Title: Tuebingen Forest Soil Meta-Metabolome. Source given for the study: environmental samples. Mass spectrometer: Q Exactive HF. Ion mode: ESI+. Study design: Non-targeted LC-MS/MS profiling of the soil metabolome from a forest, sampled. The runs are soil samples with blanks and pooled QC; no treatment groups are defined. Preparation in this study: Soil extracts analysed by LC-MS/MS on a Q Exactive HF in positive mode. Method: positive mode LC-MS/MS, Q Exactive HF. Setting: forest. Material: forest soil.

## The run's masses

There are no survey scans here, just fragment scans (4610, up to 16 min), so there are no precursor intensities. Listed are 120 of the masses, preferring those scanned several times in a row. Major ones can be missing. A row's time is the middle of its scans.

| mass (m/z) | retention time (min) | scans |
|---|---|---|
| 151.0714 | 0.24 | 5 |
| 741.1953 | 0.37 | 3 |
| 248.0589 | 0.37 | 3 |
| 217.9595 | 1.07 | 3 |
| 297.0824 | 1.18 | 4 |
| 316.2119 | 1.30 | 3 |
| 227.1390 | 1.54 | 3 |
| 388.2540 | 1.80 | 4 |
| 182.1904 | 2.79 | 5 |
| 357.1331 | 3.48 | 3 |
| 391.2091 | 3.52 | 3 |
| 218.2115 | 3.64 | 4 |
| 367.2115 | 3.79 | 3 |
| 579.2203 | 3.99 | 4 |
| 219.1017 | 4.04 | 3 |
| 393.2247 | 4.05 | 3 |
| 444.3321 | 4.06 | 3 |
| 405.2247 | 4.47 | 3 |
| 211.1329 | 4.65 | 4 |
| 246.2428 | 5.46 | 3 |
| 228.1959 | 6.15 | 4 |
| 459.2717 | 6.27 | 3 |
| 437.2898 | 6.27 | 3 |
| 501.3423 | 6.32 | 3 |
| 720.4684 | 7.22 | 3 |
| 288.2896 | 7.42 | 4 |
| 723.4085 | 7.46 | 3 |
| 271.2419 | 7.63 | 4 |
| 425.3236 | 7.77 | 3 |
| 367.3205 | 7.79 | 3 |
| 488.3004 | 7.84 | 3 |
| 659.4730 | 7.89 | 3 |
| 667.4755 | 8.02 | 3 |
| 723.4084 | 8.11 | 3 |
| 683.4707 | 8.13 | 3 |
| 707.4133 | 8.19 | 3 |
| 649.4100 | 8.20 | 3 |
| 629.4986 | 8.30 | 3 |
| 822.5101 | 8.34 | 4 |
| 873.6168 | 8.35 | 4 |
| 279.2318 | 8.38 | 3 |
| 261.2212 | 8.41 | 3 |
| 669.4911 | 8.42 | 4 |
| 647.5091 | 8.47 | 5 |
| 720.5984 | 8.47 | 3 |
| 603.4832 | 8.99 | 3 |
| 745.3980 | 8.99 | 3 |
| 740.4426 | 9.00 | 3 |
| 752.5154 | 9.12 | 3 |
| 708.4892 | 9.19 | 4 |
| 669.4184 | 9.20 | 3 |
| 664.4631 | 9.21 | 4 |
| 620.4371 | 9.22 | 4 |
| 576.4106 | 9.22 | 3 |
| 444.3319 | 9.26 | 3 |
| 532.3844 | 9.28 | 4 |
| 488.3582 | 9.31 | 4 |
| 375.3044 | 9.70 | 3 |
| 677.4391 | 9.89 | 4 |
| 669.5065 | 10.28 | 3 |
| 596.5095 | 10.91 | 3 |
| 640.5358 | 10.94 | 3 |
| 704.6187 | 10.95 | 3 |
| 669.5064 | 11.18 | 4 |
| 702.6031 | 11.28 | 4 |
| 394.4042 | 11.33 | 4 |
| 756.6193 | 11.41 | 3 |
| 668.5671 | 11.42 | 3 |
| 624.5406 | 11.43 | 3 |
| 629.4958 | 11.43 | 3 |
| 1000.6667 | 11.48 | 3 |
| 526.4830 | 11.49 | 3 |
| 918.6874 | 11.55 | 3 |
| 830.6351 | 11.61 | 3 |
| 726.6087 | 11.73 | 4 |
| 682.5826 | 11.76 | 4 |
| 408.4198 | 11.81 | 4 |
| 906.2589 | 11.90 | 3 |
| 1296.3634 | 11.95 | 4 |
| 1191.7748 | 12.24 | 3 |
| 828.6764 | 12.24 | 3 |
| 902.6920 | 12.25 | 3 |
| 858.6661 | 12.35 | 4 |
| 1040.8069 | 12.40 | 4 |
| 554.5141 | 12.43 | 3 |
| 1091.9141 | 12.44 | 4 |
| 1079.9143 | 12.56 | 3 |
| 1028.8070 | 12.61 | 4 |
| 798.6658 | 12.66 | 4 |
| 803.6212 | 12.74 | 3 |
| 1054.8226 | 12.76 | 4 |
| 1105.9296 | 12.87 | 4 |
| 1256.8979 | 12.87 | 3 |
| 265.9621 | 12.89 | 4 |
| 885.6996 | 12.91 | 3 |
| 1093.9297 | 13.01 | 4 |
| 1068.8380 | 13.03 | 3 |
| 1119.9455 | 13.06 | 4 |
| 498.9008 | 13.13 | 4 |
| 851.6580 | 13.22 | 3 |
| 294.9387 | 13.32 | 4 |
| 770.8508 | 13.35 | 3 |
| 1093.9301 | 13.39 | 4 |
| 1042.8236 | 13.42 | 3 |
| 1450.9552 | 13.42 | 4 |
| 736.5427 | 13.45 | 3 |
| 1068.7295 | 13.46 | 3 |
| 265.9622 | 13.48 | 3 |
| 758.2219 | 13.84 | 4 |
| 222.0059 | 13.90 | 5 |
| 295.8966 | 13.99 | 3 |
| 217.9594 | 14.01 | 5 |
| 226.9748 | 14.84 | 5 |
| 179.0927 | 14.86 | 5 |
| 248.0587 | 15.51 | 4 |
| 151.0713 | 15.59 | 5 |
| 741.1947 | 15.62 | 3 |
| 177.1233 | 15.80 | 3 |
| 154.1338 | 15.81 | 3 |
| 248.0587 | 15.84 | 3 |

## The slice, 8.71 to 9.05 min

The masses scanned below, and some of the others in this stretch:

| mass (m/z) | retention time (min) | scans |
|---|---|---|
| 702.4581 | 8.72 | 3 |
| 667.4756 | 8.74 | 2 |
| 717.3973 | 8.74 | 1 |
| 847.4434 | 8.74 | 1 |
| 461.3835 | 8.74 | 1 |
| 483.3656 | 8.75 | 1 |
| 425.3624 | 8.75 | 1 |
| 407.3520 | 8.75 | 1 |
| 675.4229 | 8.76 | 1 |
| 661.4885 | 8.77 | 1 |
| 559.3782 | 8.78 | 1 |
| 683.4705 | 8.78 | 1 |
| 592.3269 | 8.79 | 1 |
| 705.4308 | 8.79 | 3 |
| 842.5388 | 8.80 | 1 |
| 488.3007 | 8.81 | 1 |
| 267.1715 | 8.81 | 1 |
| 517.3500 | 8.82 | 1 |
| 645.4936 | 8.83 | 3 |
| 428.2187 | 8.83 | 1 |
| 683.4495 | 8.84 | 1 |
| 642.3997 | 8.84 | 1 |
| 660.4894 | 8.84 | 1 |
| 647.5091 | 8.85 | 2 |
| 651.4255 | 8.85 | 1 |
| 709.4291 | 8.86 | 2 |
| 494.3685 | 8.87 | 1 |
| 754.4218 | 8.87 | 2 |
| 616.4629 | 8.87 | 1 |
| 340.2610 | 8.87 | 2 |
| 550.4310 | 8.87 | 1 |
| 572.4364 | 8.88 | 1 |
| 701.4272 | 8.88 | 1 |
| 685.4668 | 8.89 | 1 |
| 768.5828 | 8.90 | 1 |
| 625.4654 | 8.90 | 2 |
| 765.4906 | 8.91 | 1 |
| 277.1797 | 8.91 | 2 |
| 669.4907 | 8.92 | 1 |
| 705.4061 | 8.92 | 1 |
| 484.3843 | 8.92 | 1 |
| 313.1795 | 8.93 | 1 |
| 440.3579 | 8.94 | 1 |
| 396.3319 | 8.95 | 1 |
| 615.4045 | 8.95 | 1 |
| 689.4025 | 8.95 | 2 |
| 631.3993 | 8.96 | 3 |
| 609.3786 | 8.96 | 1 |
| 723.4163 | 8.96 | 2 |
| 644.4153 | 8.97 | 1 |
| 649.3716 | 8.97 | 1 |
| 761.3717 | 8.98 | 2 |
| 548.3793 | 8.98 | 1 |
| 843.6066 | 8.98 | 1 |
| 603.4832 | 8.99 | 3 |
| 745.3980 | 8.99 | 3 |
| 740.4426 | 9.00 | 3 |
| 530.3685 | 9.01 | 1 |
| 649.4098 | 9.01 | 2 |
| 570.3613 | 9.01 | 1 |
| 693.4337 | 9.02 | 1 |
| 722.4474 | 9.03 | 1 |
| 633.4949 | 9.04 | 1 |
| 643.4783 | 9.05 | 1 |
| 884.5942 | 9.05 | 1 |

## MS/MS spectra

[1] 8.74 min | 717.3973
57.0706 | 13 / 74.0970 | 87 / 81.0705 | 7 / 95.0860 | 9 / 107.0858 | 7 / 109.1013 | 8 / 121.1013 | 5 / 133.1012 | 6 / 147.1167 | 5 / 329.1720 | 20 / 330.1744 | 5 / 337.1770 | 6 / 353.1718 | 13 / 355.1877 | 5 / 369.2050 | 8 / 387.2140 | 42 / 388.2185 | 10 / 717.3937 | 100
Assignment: Small ions: 109.1013 C8H13+, 107.0858 C8H11+, 95.0860 C7H11+. Formula: undetermined. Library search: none.

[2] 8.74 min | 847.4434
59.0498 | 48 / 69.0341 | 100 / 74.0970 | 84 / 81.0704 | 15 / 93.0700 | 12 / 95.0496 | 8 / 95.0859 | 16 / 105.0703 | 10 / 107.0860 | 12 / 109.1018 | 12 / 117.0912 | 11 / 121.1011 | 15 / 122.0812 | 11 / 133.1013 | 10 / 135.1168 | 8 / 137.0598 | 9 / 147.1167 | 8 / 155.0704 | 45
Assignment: Small ions: 155.0704 C8H11O3+, 137.0598 C8H9O2+, 122.0812 C4H12NO3+, 117.0912 C6H13O2+, 109.1018 C8H13+, 107.0860 C8H11+, 105.0703 C8H9+, 95.0859 C7H11+, 95.0496 C6H7O+, 93.0700 C7H9+, 81.0704 C6H9+. Formula: undetermined. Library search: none.

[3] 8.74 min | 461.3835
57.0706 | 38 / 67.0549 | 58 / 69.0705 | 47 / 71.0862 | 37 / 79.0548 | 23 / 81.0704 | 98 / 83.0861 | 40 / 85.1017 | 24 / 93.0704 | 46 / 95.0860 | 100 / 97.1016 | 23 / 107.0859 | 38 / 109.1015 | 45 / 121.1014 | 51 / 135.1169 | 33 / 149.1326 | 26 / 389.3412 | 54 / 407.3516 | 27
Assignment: Ion C26H53O6+, likely [M+H]+ of C26H52O6; structure open.
Peak assignments:
- 57.0706 = C4H9+
- 67.0549 = C5H7+
- 69.0705 = C5H9+
- 71.0862 = C5H11+
- 79.0548 = C6H7+
- 81.0704 = C6H9+
- 83.0861 = C6H11+
- 85.1017 = C6H13+
- 93.0704 = C7H9+
- 95.0860 = C7H11+
- 97.1016 = C7H13+
- 107.0859 = C8H11+
- 109.1015 = C8H13+
- 149.1326 = C11H17+
- 389.3412 = C26H45O2+
- 407.3516 = C26H47O3+ (3 H2O lost)
Possible structures for C26H52O6 [M+H]+ (probability):
- 0.09 CCCCCCCCCC(O)C(O)CCC(O)C(O)CCCCCCCCCCC(=O)O (in silico)
- 0.05 2,16,17,21-tetrahydroxyhexacosanoic acid, CCCCCC(O)CCCC(O)C(O)CCCCCCCCCCCCCC(O)C(=O)O
- 0.86 not listed

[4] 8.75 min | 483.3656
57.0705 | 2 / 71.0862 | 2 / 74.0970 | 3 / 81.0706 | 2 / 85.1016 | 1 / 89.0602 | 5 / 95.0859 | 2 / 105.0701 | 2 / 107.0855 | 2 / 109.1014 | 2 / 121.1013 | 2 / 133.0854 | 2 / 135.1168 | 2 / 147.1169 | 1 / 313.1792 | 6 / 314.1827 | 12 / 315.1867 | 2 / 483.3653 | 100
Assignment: Appears at about the same time as scan 3, and together they fit one molecule, C26H52O6, as [M+H]+ there and [M+Na]+ here. That would make the ion C26H52NaO6+.
Peak assignments:
- 57.0705 = C4H9+
- 71.0862 = C5H11+
- 81.0706 = C6H9+
- 85.1016 = C6H13+
- 95.0859 = C7H11+
- 105.0701 = C8H9+
- 107.0855 = C8H11+
- 109.1014 = C8H13+
- 483.3653 = C26H52NaO6+ (precursor)

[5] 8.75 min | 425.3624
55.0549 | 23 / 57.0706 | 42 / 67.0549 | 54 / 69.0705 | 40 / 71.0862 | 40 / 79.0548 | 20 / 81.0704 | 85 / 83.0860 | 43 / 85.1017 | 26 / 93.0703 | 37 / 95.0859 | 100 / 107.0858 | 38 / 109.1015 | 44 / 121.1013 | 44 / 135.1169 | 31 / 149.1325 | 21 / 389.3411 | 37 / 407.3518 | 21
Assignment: Appears at about the same time as scan 3, and together they fit one molecule, C26H52O6, as [M+H]+ there and [M+H-2H2O]+ here. That would make the ion C26H49O4+.
Peak assignments:
- 55.0549 = C4H7+
- 57.0706 = C4H9+
- 67.0549 = C5H7+
- 69.0705 = C5H9+
- 71.0862 = C5H11+
- 79.0548 = C6H7+
- 81.0704 = C6H9+
- 83.0860 = C6H11+
- 85.1017 = C6H13+
- 93.0703 = C7H9+
- 95.0859 = C7H11+
- 107.0858 = C8H11+
- 109.1015 = C8H13+
- 149.1325 = C11H17+
- 389.3411 = C26H45O2+ (2 H2O lost)
- 407.3518 = C26H47O3+ (H2O lost)

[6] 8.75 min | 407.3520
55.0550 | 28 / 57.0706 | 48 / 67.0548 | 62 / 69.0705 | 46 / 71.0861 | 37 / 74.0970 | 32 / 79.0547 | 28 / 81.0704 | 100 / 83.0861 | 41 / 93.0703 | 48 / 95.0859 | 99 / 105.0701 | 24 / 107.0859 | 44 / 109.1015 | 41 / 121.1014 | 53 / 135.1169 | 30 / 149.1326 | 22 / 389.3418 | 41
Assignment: Ion formula C26H47O3+; adduct and structure open.
Peak assignments:
- 55.0550 = C4H7+
- 57.0706 = C4H9+
- 67.0548 = C5H7+
- 69.0705 = C5H9+
- 71.0861 = C5H11+
- 79.0547 = C6H7+
- 81.0704 = C6H9+
- 83.0861 = C6H11+
- 93.0703 = C7H9+
- 95.0859 = C7H11+
- 105.0701 = C8H9+
- 107.0859 = C8H11+
- 109.1015 = C8H13+
- 149.1326 = C11H17+
- 389.3418 = C26H45O2+ (H2O lost)

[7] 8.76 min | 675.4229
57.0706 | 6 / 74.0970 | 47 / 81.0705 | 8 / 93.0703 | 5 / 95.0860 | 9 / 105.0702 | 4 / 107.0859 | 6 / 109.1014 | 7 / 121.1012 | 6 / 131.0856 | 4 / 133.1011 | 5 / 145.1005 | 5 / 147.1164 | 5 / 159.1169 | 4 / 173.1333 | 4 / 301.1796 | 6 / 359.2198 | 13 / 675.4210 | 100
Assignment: Small ions: 131.0856 C10H11+, 109.1014 C8H13+, 107.0859 C8H11+, 105.0702 C8H9+, 95.0860 C7H11+, 93.0703 C7H9+. Formula: undetermined. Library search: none.

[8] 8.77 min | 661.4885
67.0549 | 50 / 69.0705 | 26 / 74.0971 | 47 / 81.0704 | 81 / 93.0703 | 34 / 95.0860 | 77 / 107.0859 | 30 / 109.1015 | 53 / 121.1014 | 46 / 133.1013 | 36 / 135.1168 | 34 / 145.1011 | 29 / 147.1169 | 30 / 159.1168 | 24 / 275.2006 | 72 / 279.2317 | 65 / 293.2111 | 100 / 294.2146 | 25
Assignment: Small ions: 109.1015 C8H13+, 107.0859 C8H11+, 95.0860 C7H11+, 93.0703 C7H9+, 81.0704 C6H9+. Formula: undetermined. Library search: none.

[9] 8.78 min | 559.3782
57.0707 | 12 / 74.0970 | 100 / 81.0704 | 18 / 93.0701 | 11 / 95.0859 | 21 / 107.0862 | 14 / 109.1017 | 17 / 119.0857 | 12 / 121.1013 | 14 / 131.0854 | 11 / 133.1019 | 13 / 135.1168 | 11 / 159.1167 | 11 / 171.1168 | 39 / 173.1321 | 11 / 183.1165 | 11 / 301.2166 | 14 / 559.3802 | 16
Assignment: Small ions: 171.1168 C13H15+, 131.0854 C10H11+, 119.0857 C9H11+, 109.1017 C8H13+, 95.0859 C7H11+, 93.0701 C7H9+, 81.0704 C6H9+. Formula: undetermined. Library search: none.

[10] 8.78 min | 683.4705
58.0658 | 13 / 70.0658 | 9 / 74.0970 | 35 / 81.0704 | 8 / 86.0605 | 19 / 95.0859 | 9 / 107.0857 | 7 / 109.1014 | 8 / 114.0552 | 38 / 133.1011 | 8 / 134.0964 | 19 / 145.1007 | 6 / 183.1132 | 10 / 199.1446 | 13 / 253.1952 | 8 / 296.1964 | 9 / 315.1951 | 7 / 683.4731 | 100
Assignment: Best ion formula, uncertain: C34H63N6O8+. This spectrum alone may not be enough to confirm it.
Peak assignments:
- 58.0658 = C3H8N+
- 70.0658 = C4H8N+
- 74.0970 = C4H12N+
- 81.0704 = C6H9+
- 86.0605 = C4H8NO+
- 95.0859 = C7H11+
- 107.0857 = C8H11+
- 109.1014 = C8H13+
- 114.0552 = C5H8NO2+
- 134.0964 = C9H12N+
- 183.1132 = C9H15N2O2+
- 199.1446 = C10H19N2O2+
- 253.1952 = C19H25+
- 296.1964 = C15H26N3O3+
- 315.1951 = C20H27O3+
- 683.4731 = C34H63N6O8+ (precursor)

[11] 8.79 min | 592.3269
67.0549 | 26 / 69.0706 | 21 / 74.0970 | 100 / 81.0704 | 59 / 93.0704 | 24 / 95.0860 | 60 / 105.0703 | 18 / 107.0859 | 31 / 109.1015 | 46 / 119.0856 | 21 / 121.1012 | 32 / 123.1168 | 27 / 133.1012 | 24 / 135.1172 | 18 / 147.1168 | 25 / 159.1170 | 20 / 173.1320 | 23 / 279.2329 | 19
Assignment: Small ions: 119.0856 C9H11+, 109.1015 C8H13+, 107.0859 C8H11+, 105.0703 C8H9+, 95.0860 C7H11+, 93.0704 C7H9+, 81.0704 C6H9+. Formula: undetermined. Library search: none.

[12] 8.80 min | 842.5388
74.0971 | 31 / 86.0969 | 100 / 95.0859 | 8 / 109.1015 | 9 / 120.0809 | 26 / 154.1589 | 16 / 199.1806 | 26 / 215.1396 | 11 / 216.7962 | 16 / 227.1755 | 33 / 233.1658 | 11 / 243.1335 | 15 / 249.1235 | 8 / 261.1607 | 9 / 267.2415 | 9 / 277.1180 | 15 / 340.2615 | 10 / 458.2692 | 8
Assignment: Small ions: 154.1589 C10H20N+, 120.0809 C8H10N+, 109.1015 C8H13+, 95.0859 C7H11+, 86.0969 C5H12N+. Often a marker: 120.0809 (phenylalanine immonium), 86.0969 (leucine or isoleucine immonium); isomers are possible. Formula: undetermined. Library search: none.

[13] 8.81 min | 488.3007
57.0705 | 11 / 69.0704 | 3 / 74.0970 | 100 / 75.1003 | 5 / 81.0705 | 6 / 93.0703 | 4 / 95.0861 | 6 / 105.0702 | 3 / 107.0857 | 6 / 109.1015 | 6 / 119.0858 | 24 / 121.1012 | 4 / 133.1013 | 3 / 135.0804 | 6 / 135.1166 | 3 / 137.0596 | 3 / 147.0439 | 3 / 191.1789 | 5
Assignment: Small ions: 135.0804 C9H11O+, 119.0858 C9H11+, 109.1015 C8H13+, 107.0857 C8H11+, 95.0861 C7H11+. Formula: undetermined. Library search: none.

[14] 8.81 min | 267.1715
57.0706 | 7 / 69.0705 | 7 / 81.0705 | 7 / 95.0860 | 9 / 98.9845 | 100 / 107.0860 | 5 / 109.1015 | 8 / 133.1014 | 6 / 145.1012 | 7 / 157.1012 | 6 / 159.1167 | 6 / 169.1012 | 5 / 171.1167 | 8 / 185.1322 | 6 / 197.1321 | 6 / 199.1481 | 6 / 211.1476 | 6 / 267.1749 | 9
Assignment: Best ion formula, uncertain: C12H28O4P+. Class: Organic phosphoric acids and derivatives.
Peak assignments:
- 57.0706 = C4H9+
- 69.0705 = C5H9+
- 81.0705 = C6H9+
- 95.0860 = C7H11+
- 98.9845 = H4O4P+
- 107.0860 = C8H11+
- 109.1015 = C8H13+
- 267.1749 = C12H28O4P+ (precursor)
Possible structures for C12H27O4P [M+H]+ (probability):
- 0.24 Tributyl phosphate, CCCCOP(=O)(OCCCC)OCCCC
- 0.04 Triisobutyl phosphate, CC(C)COP(=O)(OCC(C)C)OCC(C)C
- 0.72 not listed

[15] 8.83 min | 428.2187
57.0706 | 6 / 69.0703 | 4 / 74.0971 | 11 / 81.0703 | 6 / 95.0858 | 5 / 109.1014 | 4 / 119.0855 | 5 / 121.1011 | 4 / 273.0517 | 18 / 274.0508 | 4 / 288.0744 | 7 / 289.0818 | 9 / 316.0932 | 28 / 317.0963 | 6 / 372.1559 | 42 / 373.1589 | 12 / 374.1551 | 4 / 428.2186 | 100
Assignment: Precursor loses C4H8 to 372.1559. Small ions: 119.0855 C9H11+, 109.1014 C8H13+, 95.0858 C7H11+, 81.0703 C6H9+, 69.0703 C5H9+. Candidate ion formulas, none certain: C24H34N3S2+, score 0.31. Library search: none.

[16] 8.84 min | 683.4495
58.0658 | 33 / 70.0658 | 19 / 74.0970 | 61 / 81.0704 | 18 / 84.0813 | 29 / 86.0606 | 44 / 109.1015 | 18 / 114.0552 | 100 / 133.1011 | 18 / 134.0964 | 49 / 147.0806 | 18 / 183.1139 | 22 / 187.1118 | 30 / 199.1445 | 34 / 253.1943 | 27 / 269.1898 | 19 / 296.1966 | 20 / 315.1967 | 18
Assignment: Ion C37H59N6O6+, likely [M+H]+ of C37H58N6O6; structure open. Class: Carboxylic acids and derivatives.
Peak assignments:
- 58.0658 = C3H8N+
- 70.0658 = C4H8N+
- 74.0970 = C4H12N+
- 81.0704 = C6H9+
- 84.0813 = C5H10N+
- 86.0606 = C4H8NO+
- 109.1015 = C8H13+
- 114.0552 = C5H8NO2+
- 134.0964 = C9H12N+
- 147.0806 = C10H11O+
- 183.1139 = C9H15N2O2+
- 187.1118 = C13H15O+
- 199.1445 = C10H19N2O2+
- 269.1898 = C19H25O+
- 296.1966 = C15H26N3O3+
- 315.1967 = C20H27O3+

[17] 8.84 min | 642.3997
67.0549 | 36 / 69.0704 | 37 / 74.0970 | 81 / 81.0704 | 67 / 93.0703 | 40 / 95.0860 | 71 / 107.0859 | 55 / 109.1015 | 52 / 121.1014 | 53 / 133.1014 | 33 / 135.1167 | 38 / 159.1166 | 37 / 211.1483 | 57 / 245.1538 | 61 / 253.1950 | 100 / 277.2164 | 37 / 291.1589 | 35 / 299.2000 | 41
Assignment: Best ion formula, uncertain: C37H56NO8+.
Peak assignments:
- 67.0549 = C5H7+
- 69.0704 = C5H9+
- 81.0704 = C6H9+
- 93.0703 = C7H9+
- 95.0860 = C7H11+
- 107.0859 = C8H11+
- 109.1015 = C8H13+
- 211.1483 = C16H19+
- 245.1538 = C16H21O2+
- 253.1950 = C19H25+
- 277.2164 = C18H29O2+
- 291.1589 = C17H23O4+
- 299.2000 = C20H27O2+

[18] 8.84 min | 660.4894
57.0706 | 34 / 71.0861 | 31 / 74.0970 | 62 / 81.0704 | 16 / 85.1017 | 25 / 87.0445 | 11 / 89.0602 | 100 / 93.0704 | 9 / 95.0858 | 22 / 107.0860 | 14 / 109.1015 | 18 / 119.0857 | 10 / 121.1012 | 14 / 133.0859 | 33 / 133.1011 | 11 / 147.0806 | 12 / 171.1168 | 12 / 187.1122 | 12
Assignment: Best ion formula, uncertain: C32H70NO12+.
Peak assignments:
- 57.0706 = C4H9+
- 71.0861 = C5H11+
- 81.0704 = C6H9+
- 85.1017 = C6H13+
- 87.0445 = C4H7O2+
- 89.0602 = C4H9O2+
- 93.0704 = C7H9+
- 95.0858 = C7H11+
- 107.0860 = C8H11+
- 109.1015 = C8H13+
- 119.0857 = C9H11+
- 147.0806 = C10H11O+
- 171.1168 = C13H15+
- 187.1122 = C13H15O+

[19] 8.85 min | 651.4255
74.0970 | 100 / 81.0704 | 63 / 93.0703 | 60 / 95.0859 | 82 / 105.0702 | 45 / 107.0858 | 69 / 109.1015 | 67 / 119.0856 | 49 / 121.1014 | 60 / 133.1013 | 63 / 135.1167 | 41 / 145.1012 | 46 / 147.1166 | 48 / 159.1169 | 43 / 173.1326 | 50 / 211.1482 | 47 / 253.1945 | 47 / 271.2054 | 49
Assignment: Best ion formula, uncertain: C40H59O7+. This ion alone may not settle the call.
Peak assignments:
- 81.0704 = C6H9+
- 93.0703 = C7H9+
- 95.0859 = C7H11+
- 105.0702 = C8H9+
- 107.0858 = C8H11+
- 109.1015 = C8H13+
- 119.0856 = C9H11+
- 173.1326 = C13H17+
- 211.1482 = C16H19+
- 253.1945 = C19H25+
- 271.2054 = C19H27O+

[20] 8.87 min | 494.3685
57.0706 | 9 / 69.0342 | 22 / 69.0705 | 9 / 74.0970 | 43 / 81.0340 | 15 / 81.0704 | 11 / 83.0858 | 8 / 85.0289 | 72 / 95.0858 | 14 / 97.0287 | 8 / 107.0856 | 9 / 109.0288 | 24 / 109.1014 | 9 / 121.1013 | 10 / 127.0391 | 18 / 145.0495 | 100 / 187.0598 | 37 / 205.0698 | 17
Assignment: Ion formula C25H52NO8+; adduct and structure open.
Peak assignments:
- 57.0706 = C4H9+
- 69.0342 = C4H5O+
- 69.0705 = C5H9+
- 81.0340 = C5H5O+
- 81.0704 = C6H9+
- 83.0858 = C6H11+
- 85.0289 = C4H5O2+
- 95.0858 = C7H11+
- 97.0287 = C5H5O2+
- 107.0856 = C8H11+
- 109.0288 = C6H5O2+
- 109.1014 = C8H13+
- 127.0391 = C6H7O3+
- 145.0495 = C6H9O4+
- 187.0598 = C8H11O5+

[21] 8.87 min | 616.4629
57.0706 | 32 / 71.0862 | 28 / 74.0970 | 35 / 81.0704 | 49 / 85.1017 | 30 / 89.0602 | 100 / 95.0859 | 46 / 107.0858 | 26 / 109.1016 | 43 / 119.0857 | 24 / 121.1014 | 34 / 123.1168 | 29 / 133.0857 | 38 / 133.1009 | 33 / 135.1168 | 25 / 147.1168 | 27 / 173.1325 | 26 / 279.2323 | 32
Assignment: Best ion formula, uncertain: C30H66NO11+.
Peak assignments:
- 57.0706 = C4H9+
- 71.0862 = C5H11+
- 81.0704 = C6H9+
- 85.1017 = C6H13+
- 89.0602 = C4H9O2+
- 95.0859 = C7H11+
- 107.0858 = C8H11+
- 109.1016 = C8H13+
- 119.0857 = C9H11+
- 173.1325 = C13H17+
- 279.2323 = C18H31O2+

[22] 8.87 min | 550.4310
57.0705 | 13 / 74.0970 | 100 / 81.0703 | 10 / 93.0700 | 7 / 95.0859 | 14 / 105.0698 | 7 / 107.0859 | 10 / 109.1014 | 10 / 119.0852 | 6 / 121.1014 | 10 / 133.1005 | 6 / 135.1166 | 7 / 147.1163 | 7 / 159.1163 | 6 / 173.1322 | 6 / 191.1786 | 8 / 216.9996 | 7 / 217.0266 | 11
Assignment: Small ions: 173.1322 C13H17+, 119.0852 C9H11+, 109.1014 C8H13+, 107.0859 C8H11+, 105.0698 C8H9+, 95.0859 C7H11+, 93.0700 C7H9+, 81.0703 C6H9+. Formula: undetermined. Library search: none.

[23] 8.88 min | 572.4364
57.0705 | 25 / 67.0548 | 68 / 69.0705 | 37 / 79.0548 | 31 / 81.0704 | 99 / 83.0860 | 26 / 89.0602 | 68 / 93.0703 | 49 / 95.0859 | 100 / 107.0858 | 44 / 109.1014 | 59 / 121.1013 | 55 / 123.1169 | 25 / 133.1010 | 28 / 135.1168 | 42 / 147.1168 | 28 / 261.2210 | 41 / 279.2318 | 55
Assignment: Ion C28H62NO10+, likely [M+NH4]+ of C28H58O10; structure open. Class: Organooxygen compounds. A better scan would help confirm this.
Peak assignments:
- 57.0705 = C4H9+
- 67.0548 = C5H7+
- 69.0705 = C5H9+
- 79.0548 = C6H7+
- 81.0704 = C6H9+
- 83.0860 = C6H11+
- 89.0602 = C4H9O2+
- 93.0703 = C7H9+
- 95.0859 = C7H11+
- 107.0858 = C8H11+
- 109.1014 = C8H13+
- 261.2210 = C18H29O+
- 279.2318 = C18H31O2+
Possible structures for C28H58O10 [M+NH4]+ (probability):
- 0.42 CCCCCCCCCCOCCOCCOCCOCCOCCOCCOCCOCCOCCO
- 0.03 CC(C)CCCCCCCOCCOCCOCCOCCOCCOCCOCCOCCOCCO
- 0.55 not listed

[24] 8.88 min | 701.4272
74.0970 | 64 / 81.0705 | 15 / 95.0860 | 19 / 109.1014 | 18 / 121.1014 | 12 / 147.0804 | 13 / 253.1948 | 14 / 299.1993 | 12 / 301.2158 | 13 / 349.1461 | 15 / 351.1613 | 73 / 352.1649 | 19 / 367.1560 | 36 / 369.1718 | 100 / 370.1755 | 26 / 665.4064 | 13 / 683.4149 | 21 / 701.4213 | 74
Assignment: Precursor loses 2 H2O to 665.4064. Small ions: 109.1014 C8H13+, 95.0860 C7H11+. Formula: undetermined. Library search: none.

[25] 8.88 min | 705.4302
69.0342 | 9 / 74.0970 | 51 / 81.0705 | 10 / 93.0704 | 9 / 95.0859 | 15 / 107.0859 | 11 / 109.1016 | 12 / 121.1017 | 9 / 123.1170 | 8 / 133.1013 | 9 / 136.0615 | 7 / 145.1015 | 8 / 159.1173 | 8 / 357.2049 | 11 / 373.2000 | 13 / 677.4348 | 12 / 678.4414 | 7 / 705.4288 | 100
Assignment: Comes out with scan 16, and together they fit one molecule, C37H58N6O6, as [M+H]+ there and [M+Na]+ here. The ion is then C37H58N6NaO6+.
Peak assignments:
- 69.0342 = C4H5O+
- 74.0970 = C4H12N+
- 81.0705 = C6H9+
- 93.0704 = C7H9+
- 95.0859 = C7H11+
- 107.0859 = C8H11+
- 109.1016 = C8H13+
- 705.4288 = C37H58N6NaO6+ (precursor)

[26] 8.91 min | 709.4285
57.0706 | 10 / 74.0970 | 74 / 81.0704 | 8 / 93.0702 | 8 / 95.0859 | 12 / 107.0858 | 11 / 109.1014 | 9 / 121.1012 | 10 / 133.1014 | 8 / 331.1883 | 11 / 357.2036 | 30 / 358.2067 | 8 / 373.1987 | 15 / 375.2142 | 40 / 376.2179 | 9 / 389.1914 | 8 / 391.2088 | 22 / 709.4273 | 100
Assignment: Small ions: 109.1014 C8H13+, 107.0858 C8H11+, 95.0859 C7H11+, 93.0702 C7H9+, 81.0704 C6H9+, 74.0970 C4H12N+. Formula: undetermined. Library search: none.

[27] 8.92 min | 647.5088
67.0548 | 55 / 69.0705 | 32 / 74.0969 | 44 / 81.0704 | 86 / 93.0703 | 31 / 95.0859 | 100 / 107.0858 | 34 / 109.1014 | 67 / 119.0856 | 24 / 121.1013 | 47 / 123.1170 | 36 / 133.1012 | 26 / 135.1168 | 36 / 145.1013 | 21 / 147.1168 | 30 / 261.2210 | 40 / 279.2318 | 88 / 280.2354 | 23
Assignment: Small ions: 119.0856 C9H11+, 109.1014 C8H13+, 107.0858 C8H11+, 95.0859 C7H11+, 93.0703 C7H9+, 81.0704 C6H9+, 74.0969 C4H12N+. Formula: undetermined. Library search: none.

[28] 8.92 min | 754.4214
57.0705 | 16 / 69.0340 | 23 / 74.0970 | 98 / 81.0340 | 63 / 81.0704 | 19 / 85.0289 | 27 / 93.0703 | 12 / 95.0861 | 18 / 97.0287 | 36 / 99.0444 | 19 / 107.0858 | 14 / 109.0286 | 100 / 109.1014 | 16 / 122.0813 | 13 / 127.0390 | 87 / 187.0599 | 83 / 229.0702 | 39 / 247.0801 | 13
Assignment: Small ions: 127.0390 C6H7O3+, 122.0813 C4H12NO3+, 109.1014 C8H13+, 109.0286 C6H5O2+, 107.0858 C8H11+, 99.0444 C5H7O2+, 97.0287 C5H5O2+, 95.0861 C7H11+, 93.0703 C7H9+, 85.0289 C4H5O2+, 81.0704 C6H9+, 81.0340 C5H5O+, 74.0970 C4H12N+, 69.0340 C4H5O+. Candidate ion formulas, none certain: C48H56N3O5+, score 0.11. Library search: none.

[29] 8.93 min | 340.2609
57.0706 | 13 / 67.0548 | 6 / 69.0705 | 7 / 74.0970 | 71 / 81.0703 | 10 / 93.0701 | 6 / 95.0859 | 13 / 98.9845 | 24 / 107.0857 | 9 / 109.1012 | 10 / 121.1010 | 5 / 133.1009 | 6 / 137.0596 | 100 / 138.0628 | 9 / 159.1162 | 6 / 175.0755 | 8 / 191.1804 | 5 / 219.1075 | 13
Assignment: Small ions: 109.1012 C8H13+, 107.0857 C8H11+, 95.0859 C7H11+, 93.0701 C7H9+, 81.0703 C6H9+. Formula: undetermined. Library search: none.

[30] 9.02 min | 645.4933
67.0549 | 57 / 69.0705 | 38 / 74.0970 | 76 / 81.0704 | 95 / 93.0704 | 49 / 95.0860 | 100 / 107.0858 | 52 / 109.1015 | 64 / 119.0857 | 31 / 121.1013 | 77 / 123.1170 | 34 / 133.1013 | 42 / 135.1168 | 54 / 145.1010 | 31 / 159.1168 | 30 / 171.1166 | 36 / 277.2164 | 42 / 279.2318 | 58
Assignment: Best ion formula, uncertain: C36H69O9+. This ion alone may not settle the call.
Peak assignments:
- 67.0549 = C5H7+
- 69.0705 = C5H9+
- 81.0704 = C6H9+
- 93.0704 = C7H9+
- 95.0860 = C7H11+
- 107.0858 = C8H11+
- 109.1015 = C8H13+
- 119.0857 = C9H11+
- 171.1166 = C13H15+
- 277.2164 = C18H29O2+
- 279.2318 = C18H31O2+

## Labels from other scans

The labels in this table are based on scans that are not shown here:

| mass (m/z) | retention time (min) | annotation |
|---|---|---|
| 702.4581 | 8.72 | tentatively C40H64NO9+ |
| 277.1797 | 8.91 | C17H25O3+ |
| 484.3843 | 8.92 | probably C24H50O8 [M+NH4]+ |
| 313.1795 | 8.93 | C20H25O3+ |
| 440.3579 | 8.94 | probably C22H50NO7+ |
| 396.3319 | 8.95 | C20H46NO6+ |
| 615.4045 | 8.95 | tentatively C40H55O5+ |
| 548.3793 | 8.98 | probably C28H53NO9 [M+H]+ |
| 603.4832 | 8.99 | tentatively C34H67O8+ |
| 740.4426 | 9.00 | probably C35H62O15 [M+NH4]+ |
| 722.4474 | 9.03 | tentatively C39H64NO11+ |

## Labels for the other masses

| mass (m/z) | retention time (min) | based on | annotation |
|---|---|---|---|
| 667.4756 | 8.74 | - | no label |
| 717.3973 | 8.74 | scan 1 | no label |
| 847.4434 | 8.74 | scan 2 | no label |
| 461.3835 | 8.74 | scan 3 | probably C26H52O6 [M+H]+ |
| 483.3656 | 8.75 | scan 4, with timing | probably [M+Na]+ of the molecule that gives 461.3835 (C26H52O6) |
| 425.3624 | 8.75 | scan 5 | probably C26H48O4 [M+H]+ |
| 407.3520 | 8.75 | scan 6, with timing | probably [M+H-H2O]+ of the molecule that gives 425.3624 (C26H48O4) |
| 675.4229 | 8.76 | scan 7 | no label |
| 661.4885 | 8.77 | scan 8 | no label |
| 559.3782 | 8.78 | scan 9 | no label |
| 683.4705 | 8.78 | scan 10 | tentatively C34H63N6O8+ |
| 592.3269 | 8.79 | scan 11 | no label |
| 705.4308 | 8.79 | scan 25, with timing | probably [M+Na]+ of the molecule that gives 683.4495 (C37H58N6O6) |
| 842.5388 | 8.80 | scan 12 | no label |
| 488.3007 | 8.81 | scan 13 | no label |
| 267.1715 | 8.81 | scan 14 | tentatively C12H28O4P+ |
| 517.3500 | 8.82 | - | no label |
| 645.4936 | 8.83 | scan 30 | tentatively C36H69O9+ |
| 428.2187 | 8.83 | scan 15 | no label |
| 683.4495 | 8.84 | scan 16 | probably C37H58N6O6 [M+H]+ |
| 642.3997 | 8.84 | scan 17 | tentatively C37H56NO8+ |
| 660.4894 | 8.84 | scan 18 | tentatively C32H70NO12+ |
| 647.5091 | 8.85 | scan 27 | no label |
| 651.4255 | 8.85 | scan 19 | tentatively C40H59O7+ |
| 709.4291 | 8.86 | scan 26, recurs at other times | no label (perhaps background, or a peak's tail) |
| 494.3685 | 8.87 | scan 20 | C25H52NO8+ |
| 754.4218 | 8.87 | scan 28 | no label |
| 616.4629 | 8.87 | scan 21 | tentatively C30H66NO11+ |
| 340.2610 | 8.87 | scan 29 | no label |
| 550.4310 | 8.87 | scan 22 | no label |
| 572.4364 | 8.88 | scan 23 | probably C28H58O10 [M+NH4]+ |
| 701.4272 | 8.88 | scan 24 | no label |
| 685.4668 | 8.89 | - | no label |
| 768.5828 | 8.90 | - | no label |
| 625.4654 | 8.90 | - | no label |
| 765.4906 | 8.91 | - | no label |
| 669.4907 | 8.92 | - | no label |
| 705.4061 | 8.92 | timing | probably [M+H-H2O]+ of the molecule that gives 740.4426 (C35H62O15) |
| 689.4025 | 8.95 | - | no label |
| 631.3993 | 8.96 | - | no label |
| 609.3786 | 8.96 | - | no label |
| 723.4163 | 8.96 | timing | probably [M+H]+ of the molecule that gives 740.4426 (C35H62O15) |
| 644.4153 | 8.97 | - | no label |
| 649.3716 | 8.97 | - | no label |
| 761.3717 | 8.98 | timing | probably [M+K]+ of the molecule that gives 740.4426 (C35H62O15) |
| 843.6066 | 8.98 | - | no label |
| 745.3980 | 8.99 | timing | probably [M+Na]+ of the molecule that gives 740.4426 (C35H62O15) |
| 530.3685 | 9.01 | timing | probably [M+H-H2O]+ of the molecule that gives 548.3793 (C28H53NO9) |
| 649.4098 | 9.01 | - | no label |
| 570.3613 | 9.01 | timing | probably [M+Na]+ of the molecule that gives 548.3793 (C28H53NO9) |
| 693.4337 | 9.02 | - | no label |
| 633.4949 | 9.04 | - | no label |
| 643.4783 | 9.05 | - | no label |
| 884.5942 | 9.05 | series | likely an ethoxylated polymer, one of a series with steps of C2H4O |

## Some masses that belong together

- At 8.74 min, 2 masses probably come from one molecule, C26H52O6: 461.3835 [M+H]+ and 483.3656 [M+Na]+.
- At 8.75 min, 2 masses probably come from one molecule, C26H48O4: 425.3624 [M+H]+ and 407.3520 [M+H-H2O]+.
- At 8.84 min, 2 masses probably come from one molecule, C37H58N6O6: 683.4495 [M+H]+ and 705.4308 [M+Na]+.
- At 8.98 min, 3 masses probably come from one molecule, C28H53NO9: 548.3793 [M+H]+, 570.3613 [M+Na]+ and 530.3685 [M+H-H2O]+.
- At 9.00 min, 5 masses probably come from one molecule, C35H62O15: 740.4426 [M+NH4]+, 723.4163 [M+H]+, 745.3980 [M+Na]+, 761.3717 [M+K]+ and 705.4061 [M+H-H2O]+.